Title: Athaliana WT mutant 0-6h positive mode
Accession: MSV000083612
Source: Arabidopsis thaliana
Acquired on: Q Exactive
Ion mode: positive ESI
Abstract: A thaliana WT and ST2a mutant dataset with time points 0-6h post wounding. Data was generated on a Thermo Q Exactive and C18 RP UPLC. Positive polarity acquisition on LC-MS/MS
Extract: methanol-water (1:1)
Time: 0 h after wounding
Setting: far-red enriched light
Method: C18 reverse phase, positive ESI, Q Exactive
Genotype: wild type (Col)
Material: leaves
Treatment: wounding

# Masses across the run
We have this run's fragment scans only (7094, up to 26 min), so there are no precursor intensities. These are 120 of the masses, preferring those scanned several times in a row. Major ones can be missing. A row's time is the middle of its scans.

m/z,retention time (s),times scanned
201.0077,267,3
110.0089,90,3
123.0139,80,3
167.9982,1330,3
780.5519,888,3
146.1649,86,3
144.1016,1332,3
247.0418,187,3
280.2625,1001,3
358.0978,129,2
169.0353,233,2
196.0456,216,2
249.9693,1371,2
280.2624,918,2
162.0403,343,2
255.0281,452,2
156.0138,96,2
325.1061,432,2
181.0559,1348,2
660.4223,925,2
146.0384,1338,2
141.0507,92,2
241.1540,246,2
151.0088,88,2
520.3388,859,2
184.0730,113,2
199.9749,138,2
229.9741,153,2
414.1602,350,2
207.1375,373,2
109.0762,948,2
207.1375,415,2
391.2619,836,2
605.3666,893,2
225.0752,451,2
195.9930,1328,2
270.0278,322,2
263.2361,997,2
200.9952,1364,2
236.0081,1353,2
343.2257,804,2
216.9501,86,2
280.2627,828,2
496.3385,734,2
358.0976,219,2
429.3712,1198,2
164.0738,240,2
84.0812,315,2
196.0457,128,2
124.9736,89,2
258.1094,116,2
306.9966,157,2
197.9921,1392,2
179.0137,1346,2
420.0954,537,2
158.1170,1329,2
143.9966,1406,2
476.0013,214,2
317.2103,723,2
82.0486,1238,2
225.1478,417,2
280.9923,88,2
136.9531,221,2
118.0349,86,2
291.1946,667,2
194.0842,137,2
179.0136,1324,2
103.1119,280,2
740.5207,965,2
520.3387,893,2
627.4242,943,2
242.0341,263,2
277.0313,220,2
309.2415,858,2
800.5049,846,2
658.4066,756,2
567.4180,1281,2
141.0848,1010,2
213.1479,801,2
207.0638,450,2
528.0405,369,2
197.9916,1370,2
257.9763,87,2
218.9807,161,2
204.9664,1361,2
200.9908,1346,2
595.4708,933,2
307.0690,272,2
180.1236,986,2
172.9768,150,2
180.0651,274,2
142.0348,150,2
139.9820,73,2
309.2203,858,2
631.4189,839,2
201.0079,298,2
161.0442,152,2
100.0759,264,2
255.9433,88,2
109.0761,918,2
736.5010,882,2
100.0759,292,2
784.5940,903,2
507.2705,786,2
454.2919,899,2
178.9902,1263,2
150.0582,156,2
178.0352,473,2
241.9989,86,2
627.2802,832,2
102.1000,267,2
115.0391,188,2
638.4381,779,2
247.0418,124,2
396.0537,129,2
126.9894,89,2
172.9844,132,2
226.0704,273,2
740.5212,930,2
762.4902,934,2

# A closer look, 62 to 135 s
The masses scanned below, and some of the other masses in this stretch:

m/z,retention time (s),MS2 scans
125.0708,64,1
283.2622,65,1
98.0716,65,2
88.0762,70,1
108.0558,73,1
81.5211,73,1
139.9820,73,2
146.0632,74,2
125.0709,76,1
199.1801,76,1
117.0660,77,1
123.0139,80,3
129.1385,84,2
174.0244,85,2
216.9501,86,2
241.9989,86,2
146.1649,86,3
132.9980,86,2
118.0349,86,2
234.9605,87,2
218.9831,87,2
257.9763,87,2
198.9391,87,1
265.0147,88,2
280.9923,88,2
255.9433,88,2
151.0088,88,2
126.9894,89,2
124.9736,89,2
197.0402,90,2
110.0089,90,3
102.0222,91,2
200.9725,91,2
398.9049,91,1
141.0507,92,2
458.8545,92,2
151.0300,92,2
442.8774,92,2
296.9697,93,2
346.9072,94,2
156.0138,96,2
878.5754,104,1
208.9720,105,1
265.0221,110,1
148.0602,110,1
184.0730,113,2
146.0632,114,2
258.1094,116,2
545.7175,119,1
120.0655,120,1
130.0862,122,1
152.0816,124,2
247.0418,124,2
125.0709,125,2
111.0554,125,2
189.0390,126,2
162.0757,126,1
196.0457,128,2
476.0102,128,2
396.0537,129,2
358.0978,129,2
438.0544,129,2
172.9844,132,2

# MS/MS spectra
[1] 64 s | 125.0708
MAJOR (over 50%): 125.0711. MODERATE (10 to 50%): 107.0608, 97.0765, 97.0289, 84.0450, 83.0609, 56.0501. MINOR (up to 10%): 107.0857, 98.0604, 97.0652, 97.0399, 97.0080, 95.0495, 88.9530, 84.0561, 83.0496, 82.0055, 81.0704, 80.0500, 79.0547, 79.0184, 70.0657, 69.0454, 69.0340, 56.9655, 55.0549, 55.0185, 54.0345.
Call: The ion is C6H9N2O+.
Fragment ions: 125.0711 C6H9N2O+ precursor; 107.0608 C6H7N2+ (H2O lost); 98.0604 C5H8NO+ (HCN lost); 97.0765 C5H9N2+ (CO lost); 97.0399 C4H5N2O+ (C2H4 lost); 84.0450 C4H6NO+ (C2H3N lost); 83.0609 C4H7N2+ (C2H2O lost); 83.0496 C5H7O+ (CH2N2 lost); 80.0500 C5H6N+ (CH3NO lost); 79.0184 C5H3O+ (CH6N2 lost); 70.0657 C4H8N+ (C2HNO lost); 69.0454 C3H5N2+ (C3H4O lost); 69.0340 C4H5O+ (C2H4N2 lost); 56.0501 C3H6N+ (C3H3NO lost); 55.0549 C4H7+ (C2H2N2O lost); 55.0185 C3H3O+ (C3H6N2 lost); 54.0345 C3H4N+ (C3H5NO lost)

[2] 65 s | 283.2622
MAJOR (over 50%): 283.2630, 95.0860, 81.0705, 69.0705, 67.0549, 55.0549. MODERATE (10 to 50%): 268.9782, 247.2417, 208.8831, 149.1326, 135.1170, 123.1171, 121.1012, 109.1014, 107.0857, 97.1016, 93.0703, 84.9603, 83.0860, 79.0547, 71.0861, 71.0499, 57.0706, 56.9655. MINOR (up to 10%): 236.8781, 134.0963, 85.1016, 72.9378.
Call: Ion C18H35O2+, likely [M+H]+ of C18H34O2; structure open.
Fragment ions: 283.2630 C18H35O2+ precursor; 149.1326 C11H17+; 135.1170 C10H15+; 123.1171 C9H15+ (C9H20O2 lost); 121.1012 C9H13+; 109.1014 C8H13+ (C10H22O2 lost); 107.0857 C8H11+; 97.1016 C7H13+ (C11H22O2 lost); 95.0860 C7H11+ (C11H24O2 lost); 93.0703 C7H9+; 85.1016 C6H13+ (C12H22O2 lost); 83.0860 C6H11+; 81.0705 C6H9+; 79.0547 C6H7+; 71.0861 C5H11+; 71.0499 C4H7O+; 69.0705 C5H9+; 67.0549 C5H7+; 57.0706 C4H9+; 55.0549 C4H7+

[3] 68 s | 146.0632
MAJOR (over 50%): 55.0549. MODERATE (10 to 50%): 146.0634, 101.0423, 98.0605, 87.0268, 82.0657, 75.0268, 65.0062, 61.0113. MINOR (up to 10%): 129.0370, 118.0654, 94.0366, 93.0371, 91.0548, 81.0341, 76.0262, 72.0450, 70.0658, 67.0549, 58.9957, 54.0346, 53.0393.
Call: The ion is C6H12NOS+. Class: Sulfoxides.
Fragment ions: 146.0634 C6H12NOS+ precursor; 129.0370 C6H9OS+ (NH3 lost); 101.0423 C5H9S+ (CH3NO lost); 98.0605 C5H8NO+ (CH4S lost); 87.0268 C4H7S+ (C2H5NO lost); 82.0657 C5H8N+ (CH4OS lost); 81.0341 C5H5O+; 75.0268 C3H7S+ (C3H5NO lost); 70.0658 C4H8N+ (C2H4OS lost); 65.0062 CH5OS+ (C5H7N lost); 61.0113 C2H5S+ (C4H7NO lost); 58.9957 C2H3S+ (C4H9NO lost); 55.0549 C4H7+ (C2H5NOS lost); 53.0393 C4H5+ (C2H7NOS lost)

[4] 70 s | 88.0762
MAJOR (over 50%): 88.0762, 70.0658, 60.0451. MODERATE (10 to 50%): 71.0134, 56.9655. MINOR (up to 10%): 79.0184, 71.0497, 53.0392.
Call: Ion C4H10NO+, likely [M+H]+ of C4H9NO; structure open.
Chance of each structure for C4H9NO [M+H]+: 0.41 N-ethylacetamide, CCNC(C)=O; 0.06 3-methylazetidin-2-ol, CC1CNC1O; 0.06 1-methylazetidin-2-ol, CN1CCC1O; 0.04 2-methylazetidin-2-ol, CC1(O)CCN1; 0.43 other
Fragment ions: 88.0762 C4H10NO+ precursor; 71.0497 C4H7O+ (NH3 lost); 70.0658 C4H8N+ (H2O lost); 60.0451 C2H6NO+ (C2H4 lost); 53.0392 C4H5+ (H2O + NH3 lost)

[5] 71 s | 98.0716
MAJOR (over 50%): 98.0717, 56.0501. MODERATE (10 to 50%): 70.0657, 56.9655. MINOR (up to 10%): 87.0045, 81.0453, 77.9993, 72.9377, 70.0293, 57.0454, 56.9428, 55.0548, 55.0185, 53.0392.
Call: Ion C4H8N3+, likely [M+H]+ of C4H7N3; structure open.
Fragment ions: 98.0717 C4H8N3+ precursor; 57.0454 C2H5N2+ (C2H3N lost); 56.0501 C3H6N+ (CH2N2 lost)

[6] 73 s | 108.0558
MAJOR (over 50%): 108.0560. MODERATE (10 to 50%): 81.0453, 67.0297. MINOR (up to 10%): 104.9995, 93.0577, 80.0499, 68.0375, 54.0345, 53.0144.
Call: The ion is C5H6N3+.
Fragment ions: 108.0560 C5H6N3+ precursor; 81.0453 C4H5N2+ (HCN lost); 67.0297 C3H3N2+ (C2H3N lost); 54.0345 C3H4N+ (C2H2N2 lost)

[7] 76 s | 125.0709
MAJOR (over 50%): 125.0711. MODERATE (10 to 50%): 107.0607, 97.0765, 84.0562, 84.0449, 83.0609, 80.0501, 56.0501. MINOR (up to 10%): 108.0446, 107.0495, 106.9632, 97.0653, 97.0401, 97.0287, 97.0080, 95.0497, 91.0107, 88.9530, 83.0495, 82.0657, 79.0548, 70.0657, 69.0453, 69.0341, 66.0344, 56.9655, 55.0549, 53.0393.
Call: The ion is C6H9N2O+.
Fragment ions: 125.0711 C6H9N2O+ precursor; 108.0446 C6H6NO+ (NH3 lost); 107.0607 C6H7N2+ (H2O lost); 97.0765 C5H9N2+ (CO lost); 97.0401 C4H5N2O+ (C2H4 lost); 84.0449 C4H6NO+ (C2H3N lost); 83.0609 C4H7N2+ (C2H2O lost); 83.0495 C5H7O+ (CH2N2 lost); 82.0657 C5H8N+ (HNCO lost); 80.0501 C5H6N+ (CH3NO lost); 70.0657 C4H8N+ (C2HNO lost); 69.0453 C3H5N2+ (C3H4O lost); 69.0341 C4H5O+ (C2H4N2 lost); 66.0344 C4H4N+ (C2H5NO lost); 56.0501 C3H6N+ (C3H3NO lost); 55.0549 C4H7+ (C2H2N2O lost); 53.0393 C4H5+ (C2H4N2O lost)

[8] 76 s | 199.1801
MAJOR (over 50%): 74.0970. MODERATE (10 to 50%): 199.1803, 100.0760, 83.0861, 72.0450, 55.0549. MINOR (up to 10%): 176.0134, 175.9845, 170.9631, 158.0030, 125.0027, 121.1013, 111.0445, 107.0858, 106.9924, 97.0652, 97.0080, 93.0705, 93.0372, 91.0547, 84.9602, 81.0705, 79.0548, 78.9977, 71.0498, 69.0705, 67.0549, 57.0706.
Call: Ion C11H23N2O+, likely [M+H]+ of C11H22N2O; structure open.
Chance of each structure for C11H22N2O [M+H]+: 0.22 3-cyclohexyl-1,1-diethylurea, CCN(CC)C(=O)NC1CCCCC1; 0.04 3-(cyclopentylmethyl)-1,1-diethylurea, CCN(CC)C(=O)NCC1CCCC1; 0.74 other
Fragment ions: 199.1803 C11H23N2O+ precursor; 121.1013 C9H13+; 100.0760 C5H10NO+ (C6H13N lost); 93.0705 C7H9+; 83.0861 C6H11+ (C5H12N2O lost); 81.0705 C6H9+ (C5H14N2O lost); 79.0548 C6H7+; 74.0970 C4H12N+ (C7H11NO lost); 72.0450 C3H6NO+ (C8H17N lost); 69.0705 C5H9+ (C6H14N2O lost); 67.0549 C5H7+ (C6H16N2O lost); 57.0706 C4H9+ (C7H14N2O lost); 55.0549 C4H7+ (C7H16N2O lost)

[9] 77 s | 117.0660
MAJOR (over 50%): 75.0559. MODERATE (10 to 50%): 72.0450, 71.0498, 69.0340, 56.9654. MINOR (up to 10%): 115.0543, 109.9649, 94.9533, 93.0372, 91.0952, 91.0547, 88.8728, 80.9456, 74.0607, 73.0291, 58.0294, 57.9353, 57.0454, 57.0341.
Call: Ion C4H9N2O2+, likely [M+H]+ of C4H8N2O2; structure open.
Chance of each structure for C4H8N2O2 [M+H]+: 0.20 CC(=O)NNC(C)=O; 0.11 N-Acetylglycinamide, CC(=O)NCC(N)=O; 0.05 N-(formamidomethyl)acetamide, CC(=O)NCNC=O; 0.64 other
Fragment ions: 75.0559 C2H7N2O+ (C2H2O lost); 74.0607 C3H8NO+ (HNCO lost); 73.0291 C3H5O2+ (CH4N2 lost); 72.0450 C3H6NO+ (CH3NO lost); 58.0294 C2H4NO+ (C2H5NO lost); 57.0341 C3H5O+ (CH4N2O lost)

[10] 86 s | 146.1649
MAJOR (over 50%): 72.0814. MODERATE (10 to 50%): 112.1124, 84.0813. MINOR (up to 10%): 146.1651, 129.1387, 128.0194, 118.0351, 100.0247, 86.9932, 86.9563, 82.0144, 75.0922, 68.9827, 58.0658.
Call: [M+H]+ of spermidine (C7H19N3); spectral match. NCCCCNCCCN.
Fragment ions: 146.1651 C7H20N3+ precursor; 129.1387 C7H17N2+ (NH3 lost); 75.0922 C3H11N2+ (C4H9N lost); 72.0814 C4H10N+ (C3H10N2 lost); 58.0658 C3H8N+ (C4H12N2 lost)

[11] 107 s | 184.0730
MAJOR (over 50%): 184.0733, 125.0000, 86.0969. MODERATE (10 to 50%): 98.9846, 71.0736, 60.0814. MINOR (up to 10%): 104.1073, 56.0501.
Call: Putatively Phosphocholine (C5H15NO4P, [M]+): C[N+](C)(C)CCOP(=O)(O)O. Belongs to Organic nitrogen compounds > Organonitrogen compounds.
Fragment ions: 184.0733 C5H15NO4P+ precursor; 125.0000 C2H6O4P+ (C3H9N lost); 104.1073 C5H14NO+ choline; 98.9846 H4O4P+ (C5H11N lost); 86.0969 C5H12N+ (H3PO4 lost); 60.0814 C3H10N+ protonated trimethylamine; 56.0501 C3H6N+

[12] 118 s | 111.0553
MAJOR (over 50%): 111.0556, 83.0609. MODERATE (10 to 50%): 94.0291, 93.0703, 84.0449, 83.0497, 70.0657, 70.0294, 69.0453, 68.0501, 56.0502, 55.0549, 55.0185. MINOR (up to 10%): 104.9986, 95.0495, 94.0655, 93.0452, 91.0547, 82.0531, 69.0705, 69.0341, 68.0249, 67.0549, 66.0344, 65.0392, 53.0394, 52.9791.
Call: The ion is C5H7N2O+.
Fragment ions: 111.0556 C5H7N2O+ precursor; 94.0291 C5H4NO+ (NH3 lost); 93.0452 C5H5N2+ (H2O lost); 84.0449 C4H6NO+ (HCN lost); 83.0609 C4H7N2+ (CO lost); 70.0294 C3H4NO+ (C2H3N lost); 69.0453 C3H5N2+ (C2H2O lost); 69.0341 C4H5O+ (CH2N2 lost); 68.0501 C4H6N+ (HNCO lost); 66.0344 C4H4N+ (CH3NO lost); 56.0502 C3H6N+ (C2HNO lost); 55.0549 C4H7+ (CN2O lost); 55.0185 C3H3O+ (C2H4N2 lost); 53.0394 C4H5+ (CH2N2O lost)

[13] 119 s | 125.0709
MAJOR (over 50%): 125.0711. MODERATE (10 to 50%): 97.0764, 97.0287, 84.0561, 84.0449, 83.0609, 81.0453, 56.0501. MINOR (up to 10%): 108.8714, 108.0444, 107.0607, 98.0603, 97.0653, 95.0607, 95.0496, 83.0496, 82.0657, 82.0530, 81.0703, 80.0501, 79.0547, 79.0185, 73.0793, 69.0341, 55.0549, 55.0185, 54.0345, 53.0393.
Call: The ion is C6H9N2O+.
Fragment ions: 125.0711 C6H9N2O+ precursor; 108.0444 C6H6NO+ (NH3 lost); 107.0607 C6H7N2+ (H2O lost); 98.0603 C5H8NO+ (HCN lost); 97.0764 C5H9N2+ (CO lost); 95.0607 C5H7N2+ (CH2O lost); 84.0449 C4H6NO+ (C2H3N lost); 83.0609 C4H7N2+ (C2H2O lost); 83.0496 C5H7O+ (CH2N2 lost); 82.0657 C5H8N+ (HNCO lost); 81.0453 C4H5N2+ (C2H4O lost); 80.0501 C5H6N+ (CH3NO lost); 79.0185 C5H3O+ (CH6N2 lost); 69.0341 C4H5O+ (C2H4N2 lost); 56.0501 C3H6N+ (C3H3NO lost); 55.0549 C4H7+ (C2H2N2O lost); 55.0185 C3H3O+ (C3H6N2 lost); 54.0345 C3H4N+ (C3H5NO lost); 53.0393 C4H5+ (C2H4N2O lost)

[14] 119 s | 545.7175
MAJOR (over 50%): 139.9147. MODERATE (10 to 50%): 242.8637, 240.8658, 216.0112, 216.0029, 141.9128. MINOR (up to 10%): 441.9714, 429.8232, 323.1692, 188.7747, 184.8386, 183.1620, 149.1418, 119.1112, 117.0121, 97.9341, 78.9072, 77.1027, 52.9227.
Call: Reads as inorganic or metal-containing ion.

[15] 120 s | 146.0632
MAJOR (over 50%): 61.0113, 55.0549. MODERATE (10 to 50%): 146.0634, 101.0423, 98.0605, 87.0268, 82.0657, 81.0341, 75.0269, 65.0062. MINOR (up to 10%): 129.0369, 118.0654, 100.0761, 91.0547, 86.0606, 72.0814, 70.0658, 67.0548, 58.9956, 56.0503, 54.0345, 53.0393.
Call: The ion is C6H12NOS+. Class: Sulfoxides.
Fragment ions: 146.0634 C6H12NOS+ precursor; 129.0369 C6H9OS+ (NH3 lost); 101.0423 C5H9S+ (CH3NO lost); 98.0605 C5H8NO+ (CH4S lost); 87.0268 C4H7S+ (C2H5NO lost); 82.0657 C5H8N+ (CH4OS lost); 81.0341 C5H5O+; 75.0269 C3H7S+ (C3H5NO lost); 72.0814 C4H10N+ (C2H2OS lost); 70.0658 C4H8N+ (C2H4OS lost); 65.0062 CH5OS+ (C5H7N lost); 61.0113 C2H5S+ (C4H7NO lost); 58.9956 C2H3S+ (C4H9NO lost); 55.0549 C4H7+ (C2H5NOS lost); 54.0345 C3H4N+ (C3H8OS lost); 53.0393 C4H5+ (C2H7NOS lost)

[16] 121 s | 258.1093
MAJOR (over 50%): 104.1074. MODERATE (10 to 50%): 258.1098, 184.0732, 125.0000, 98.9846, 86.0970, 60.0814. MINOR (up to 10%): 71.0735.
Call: [M+H]+ of Glycero-3-phosphocholine (C8H20NO6P); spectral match. [N+](C)(C)(C)CCOP(=O)([O-])OCC(O)CO. Compound class: Glycerophospholipids.
Fragment ions: 258.1098 C8H21NO6P+ precursor; 184.0732 C5H15NO4P+ (C3H6O2 lost); 125.0000 C2H6O4P+ (C6H15NO2 lost); 104.1074 C5H14NO+ (C3H7O5P lost); 98.9846 H4O4P+ (C8H17NO2 lost); 86.0970 C5H12N+ (C3H9O6P lost); 60.0814 C3H10N+ (C5H11O6P lost)

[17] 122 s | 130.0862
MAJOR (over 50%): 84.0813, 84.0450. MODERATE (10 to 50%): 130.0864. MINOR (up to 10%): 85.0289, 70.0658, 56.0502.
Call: Ion C6H12NO2+, likely [M+H]+ of C6H11NO2; structure open.
Chance of each structure for C6H11NO2 [M+H]+: 0.46 Pipecolic acid, O=C(O)C1CCCCN1; 0.54 other
Fragment ions: 130.0864 C6H12NO2+ precursor; 84.0813 C5H10N+ (CH2O2 lost); 84.0450 C4H6NO+ (C2H6O lost); 56.0502 C3H6N+ (C3H6O2 lost)

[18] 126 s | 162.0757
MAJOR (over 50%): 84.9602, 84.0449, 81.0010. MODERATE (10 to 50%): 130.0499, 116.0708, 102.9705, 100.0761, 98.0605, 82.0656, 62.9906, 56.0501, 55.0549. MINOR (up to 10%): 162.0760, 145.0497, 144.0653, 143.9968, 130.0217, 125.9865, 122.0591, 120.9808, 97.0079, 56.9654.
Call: Ion C6H12NO4+, likely [M+H]+ of C6H11NO4; structure open.

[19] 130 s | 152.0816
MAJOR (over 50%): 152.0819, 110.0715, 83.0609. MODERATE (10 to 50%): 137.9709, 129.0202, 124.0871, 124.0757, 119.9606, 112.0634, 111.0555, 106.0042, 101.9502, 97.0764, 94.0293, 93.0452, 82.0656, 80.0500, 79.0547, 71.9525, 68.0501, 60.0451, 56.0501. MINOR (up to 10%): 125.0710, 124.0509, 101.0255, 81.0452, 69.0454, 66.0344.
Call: The ion is C7H10N3O+.
Fragment ions: 152.0819 C7H10N3O+ precursor; 125.0710 C6H9N2O+ (HCN lost); 124.0871 C6H10N3+ (CO lost); 124.0509 C5H6N3O+ (C2H4 lost); 111.0555 C5H7N2O+ (C2H3N lost); 110.0715 C5H8N3+ (C2H2O lost); 97.0764 C5H9N2+ (C2HNO lost); 94.0293 C5H4NO+ (C2H6N2 lost); 93.0452 C5H5N2+ (C2H5NO lost); 83.0609 C4H7N2+ (C3H3NO lost); 82.0656 C5H8N+ (C2H2N2O lost); 81.0452 C4H5N2+ (C3H5NO lost); 80.0500 C5H6N+ (C2H4N2O lost); 79.0547 C6H7+ (CH3N3O lost); 69.0454 C3H5N2+ (C4H5NO lost); 68.0501 C4H6N+ (C3H4N2O lost); 66.0344 C4H4N+ (C3H6N2O lost); 60.0451 C2H6NO+ (C5H4N2 lost); 56.0501 C3H6N+ (C4H4N2O lost)

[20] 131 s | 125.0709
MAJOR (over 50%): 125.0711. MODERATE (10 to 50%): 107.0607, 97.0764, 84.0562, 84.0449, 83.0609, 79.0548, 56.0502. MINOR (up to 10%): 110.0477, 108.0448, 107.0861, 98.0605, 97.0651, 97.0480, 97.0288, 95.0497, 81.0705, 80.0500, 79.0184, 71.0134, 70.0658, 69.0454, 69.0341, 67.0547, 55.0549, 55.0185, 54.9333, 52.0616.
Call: The ion is C6H9N2O+.
Fragment ions: 125.0711 C6H9N2O+ precursor; 108.0448 C6H6NO+ (NH3 lost); 107.0607 C6H7N2+ (H2O lost); 98.0605 C5H8NO+ (HCN lost); 97.0764 C5H9N2+ (CO lost); 84.0449 C4H6NO+ (C2H3N lost); 83.0609 C4H7N2+ (C2H2O lost); 80.0500 C5H6N+ (CH3NO lost); 79.0184 C5H3O+ (CH6N2 lost); 70.0658 C4H8N+ (C2HNO lost); 69.0454 C3H5N2+ (C3H4O lost); 69.0341 C4H5O+ (C2H4N2 lost); 67.0547 C5H7+ (CH2N2O lost); 56.0502 C3H6N+ (C3H3NO lost); 55.0549 C4H7+ (C2H2N2O lost); 55.0185 C3H3O+ (C3H6N2 lost)

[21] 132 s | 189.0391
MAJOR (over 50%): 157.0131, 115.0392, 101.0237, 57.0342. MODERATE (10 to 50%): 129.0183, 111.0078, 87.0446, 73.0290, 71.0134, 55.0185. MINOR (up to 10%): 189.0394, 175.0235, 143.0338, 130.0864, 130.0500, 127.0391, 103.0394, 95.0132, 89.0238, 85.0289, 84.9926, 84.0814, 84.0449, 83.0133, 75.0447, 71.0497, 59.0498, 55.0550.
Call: The ion is C7H9O6+.
Fragment ions: 189.0394 C7H9O6+ precursor; 175.0235 C6H7O6+ (CH2 lost); 157.0131 C6H5O5+ (CH4O lost); 143.0338 C6H7O4+ (CH2O2 lost); 129.0183 C5H5O4+ (C2H4O2 lost); 115.0392 C5H7O3+ (C2H2O3 lost); 111.0078 C5H3O3+ (C2H6O3 lost); 103.0394 C4H7O3+ (C3H2O3 lost); 101.0237 C4H5O3+ (C3H4O3 lost); 95.0132 C5H3O2+ (C2H6O4 lost); 89.0238 C3H5O3+ (C4H4O3 lost); 87.0446 C4H7O2+ (C3H2O4 lost); 85.0289 C4H5O2+ (C3H4O4 lost); 84.9926 C3HO3+ (C4H8O3 lost); 83.0133 C4H3O2+ (C3H6O4 lost); 73.0290 C3H5O2+ (C4H4O4 lost); 71.0134 C3H3O2+ (C4H6O4 lost); 59.0498 C3H7O+ (C4H2O5 lost); 57.0342 C3H5O+ (C4H4O5 lost); 55.0185 C3H3O+ (C4H6O5 lost)

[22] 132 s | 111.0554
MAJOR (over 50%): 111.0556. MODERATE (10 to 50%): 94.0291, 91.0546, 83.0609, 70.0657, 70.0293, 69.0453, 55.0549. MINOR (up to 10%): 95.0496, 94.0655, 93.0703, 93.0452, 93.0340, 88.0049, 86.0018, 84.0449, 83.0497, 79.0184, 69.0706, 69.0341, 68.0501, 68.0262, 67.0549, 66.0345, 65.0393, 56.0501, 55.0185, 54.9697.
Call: The ion is C5H7N2O+.
Fragment ions: 111.0556 C5H7N2O+ precursor; 94.0291 C5H4NO+ (NH3 lost); 93.0452 C5H5N2+ (H2O lost); 84.0449 C4H6NO+ (HCN lost); 83.0609 C4H7N2+ (CO lost); 70.0293 C3H4NO+ (C2H3N lost); 69.0453 C3H5N2+ (C2H2O lost); 69.0341 C4H5O+ (CH2N2 lost); 68.0501 C4H6N+ (HNCO lost); 66.0345 C4H4N+ (CH3NO lost); 56.0501 C3H6N+ (C2HNO lost); 55.0549 C4H7+ (CN2O lost); 55.0185 C3H3O+ (C2H4N2 lost)

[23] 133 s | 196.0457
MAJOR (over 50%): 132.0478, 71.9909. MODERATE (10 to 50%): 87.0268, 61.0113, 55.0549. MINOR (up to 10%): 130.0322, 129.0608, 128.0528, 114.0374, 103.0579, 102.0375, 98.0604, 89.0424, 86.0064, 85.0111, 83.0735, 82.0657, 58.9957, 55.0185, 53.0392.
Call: Ion C6H14NO2S2+, likely [M+H]+ of C6H13NO2S2; structure open.
Fragment ions: 132.0478 C5H10NOS+ (CH4OS lost); 130.0322 C5H8NOS+; 128.0528 C6H10NS+; 114.0374 C5H8NS+; 103.0579 C5H11S+ (CH3NO2S lost); 89.0424 C4H9S+ (C2H5NO2S lost); 87.0268 C4H7S+ (C2H7NO2S lost); 85.0111 C4H5S+; 71.9909 C2H2NS+; 61.0113 C2H5S+ (C4H9NO2S lost); 55.0549 C4H7+ (C2H7NO2S2 lost); 53.0392 C4H5+

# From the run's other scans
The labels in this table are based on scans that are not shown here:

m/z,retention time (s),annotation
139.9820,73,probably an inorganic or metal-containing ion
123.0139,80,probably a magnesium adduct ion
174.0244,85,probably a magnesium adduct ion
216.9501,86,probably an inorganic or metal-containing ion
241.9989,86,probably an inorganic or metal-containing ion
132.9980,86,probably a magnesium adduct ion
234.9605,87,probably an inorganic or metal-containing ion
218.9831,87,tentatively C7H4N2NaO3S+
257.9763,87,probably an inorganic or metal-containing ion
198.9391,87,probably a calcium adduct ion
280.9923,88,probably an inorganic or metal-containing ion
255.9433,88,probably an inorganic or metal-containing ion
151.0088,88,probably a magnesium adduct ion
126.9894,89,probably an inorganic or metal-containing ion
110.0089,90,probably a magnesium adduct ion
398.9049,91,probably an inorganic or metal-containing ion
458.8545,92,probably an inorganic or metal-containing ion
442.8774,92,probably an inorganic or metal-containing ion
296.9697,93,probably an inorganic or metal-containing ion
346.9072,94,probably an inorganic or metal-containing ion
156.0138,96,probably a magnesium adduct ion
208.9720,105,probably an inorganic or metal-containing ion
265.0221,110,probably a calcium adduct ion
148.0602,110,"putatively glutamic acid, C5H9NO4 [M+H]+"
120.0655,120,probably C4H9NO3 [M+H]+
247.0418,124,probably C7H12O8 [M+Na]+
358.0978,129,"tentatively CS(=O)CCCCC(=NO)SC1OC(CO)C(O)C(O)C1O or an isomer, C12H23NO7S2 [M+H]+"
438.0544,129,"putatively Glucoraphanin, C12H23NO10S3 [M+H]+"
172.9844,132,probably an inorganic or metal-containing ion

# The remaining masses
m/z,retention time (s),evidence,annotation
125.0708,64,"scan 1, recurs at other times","C6H9N2O+ (perhaps background, or a peak's tail)"
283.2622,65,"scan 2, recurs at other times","probably C18H34O2 [M+H]+ (perhaps background, or a peak's tail)"
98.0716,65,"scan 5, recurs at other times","probably C4H7N3 [M+H]+ (perhaps background, or a peak's tail)"
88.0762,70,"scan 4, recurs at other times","probably C4H9NO [M+H]+ (perhaps background, or a peak's tail)"
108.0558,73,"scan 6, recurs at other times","C5H6N3+ (perhaps background, or a peak's tail)"
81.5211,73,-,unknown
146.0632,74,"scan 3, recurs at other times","C6H12NOS+ (perhaps background, or a peak's tail)"
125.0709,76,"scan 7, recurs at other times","C6H9N2O+ (perhaps background, or a peak's tail)"
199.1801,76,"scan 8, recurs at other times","probably C11H22N2O [M+H]+ (perhaps background, or a peak's tail)"
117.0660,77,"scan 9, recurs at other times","probably C4H8N2O2 [M+H]+ (perhaps background, or a peak's tail)"
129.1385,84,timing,probably [M+H-NH3]+ of the molecule that gives 146.1649 (putatively spermidine)
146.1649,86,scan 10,"putatively spermidine, C7H19N3 [M+H]+"
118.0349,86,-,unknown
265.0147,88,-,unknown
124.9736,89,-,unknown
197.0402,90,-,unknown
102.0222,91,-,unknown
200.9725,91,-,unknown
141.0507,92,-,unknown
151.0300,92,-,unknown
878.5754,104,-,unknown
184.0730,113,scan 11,"putatively Phosphocholine, C5H15NO4P [M]+"
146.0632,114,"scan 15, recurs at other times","C6H12NOS+ (perhaps background, or a peak's tail)"
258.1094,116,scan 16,"putatively Glycero-3-phosphocholine, C8H20NO6P [M+H]+"
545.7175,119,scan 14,probably an inorganic or metal-containing ion
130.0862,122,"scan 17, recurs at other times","probably C6H11NO2 [M+H]+ (perhaps background, or a peak's tail)"
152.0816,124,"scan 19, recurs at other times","C7H10N3O+ (perhaps background, or a peak's tail)"
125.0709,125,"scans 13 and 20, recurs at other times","C6H9N2O+ (perhaps background, or a peak's tail)"
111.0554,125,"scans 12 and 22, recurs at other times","C5H7N2O+ (perhaps background, or a peak's tail)"
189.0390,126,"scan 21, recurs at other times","C7H9O6+ (perhaps background, or a peak's tail)"
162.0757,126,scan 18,probably C6H11NO4 [M+H]+
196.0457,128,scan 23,probably C6H13NO2S2 [M+H]+
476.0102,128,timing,probably [M+K]+ of the molecule that gives 438.0544 (putatively Glucoraphanin)
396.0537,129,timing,probably [M+K]+ of the molecule that gives 358.0978 (tentatively CS(=O)CCCCC(=NO)SC1OC(CO)C(O)C(O)C1O or an isomer)

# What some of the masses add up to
- At 86 s, 2 masses probably come from one molecule, putatively spermidine (C7H19N3): 146.1649 [M+H]+ and 129.1385 [M+H-NH3]+.
- At 129 s, 2 masses probably come from one molecule, tentatively CS(=O)CCCCC(=NO)SC1OC(CO)C(O)C(O)C1O or an isomer (C12H23NO7S2): 358.0978 [M+H]+ and 396.0537 [M+K]+.
- At 129 s, 2 masses probably come from one molecule, putatively Glucoraphanin (C12H23NO10S3): 438.0544 [M+H]+ and 476.0102 [M+K]+.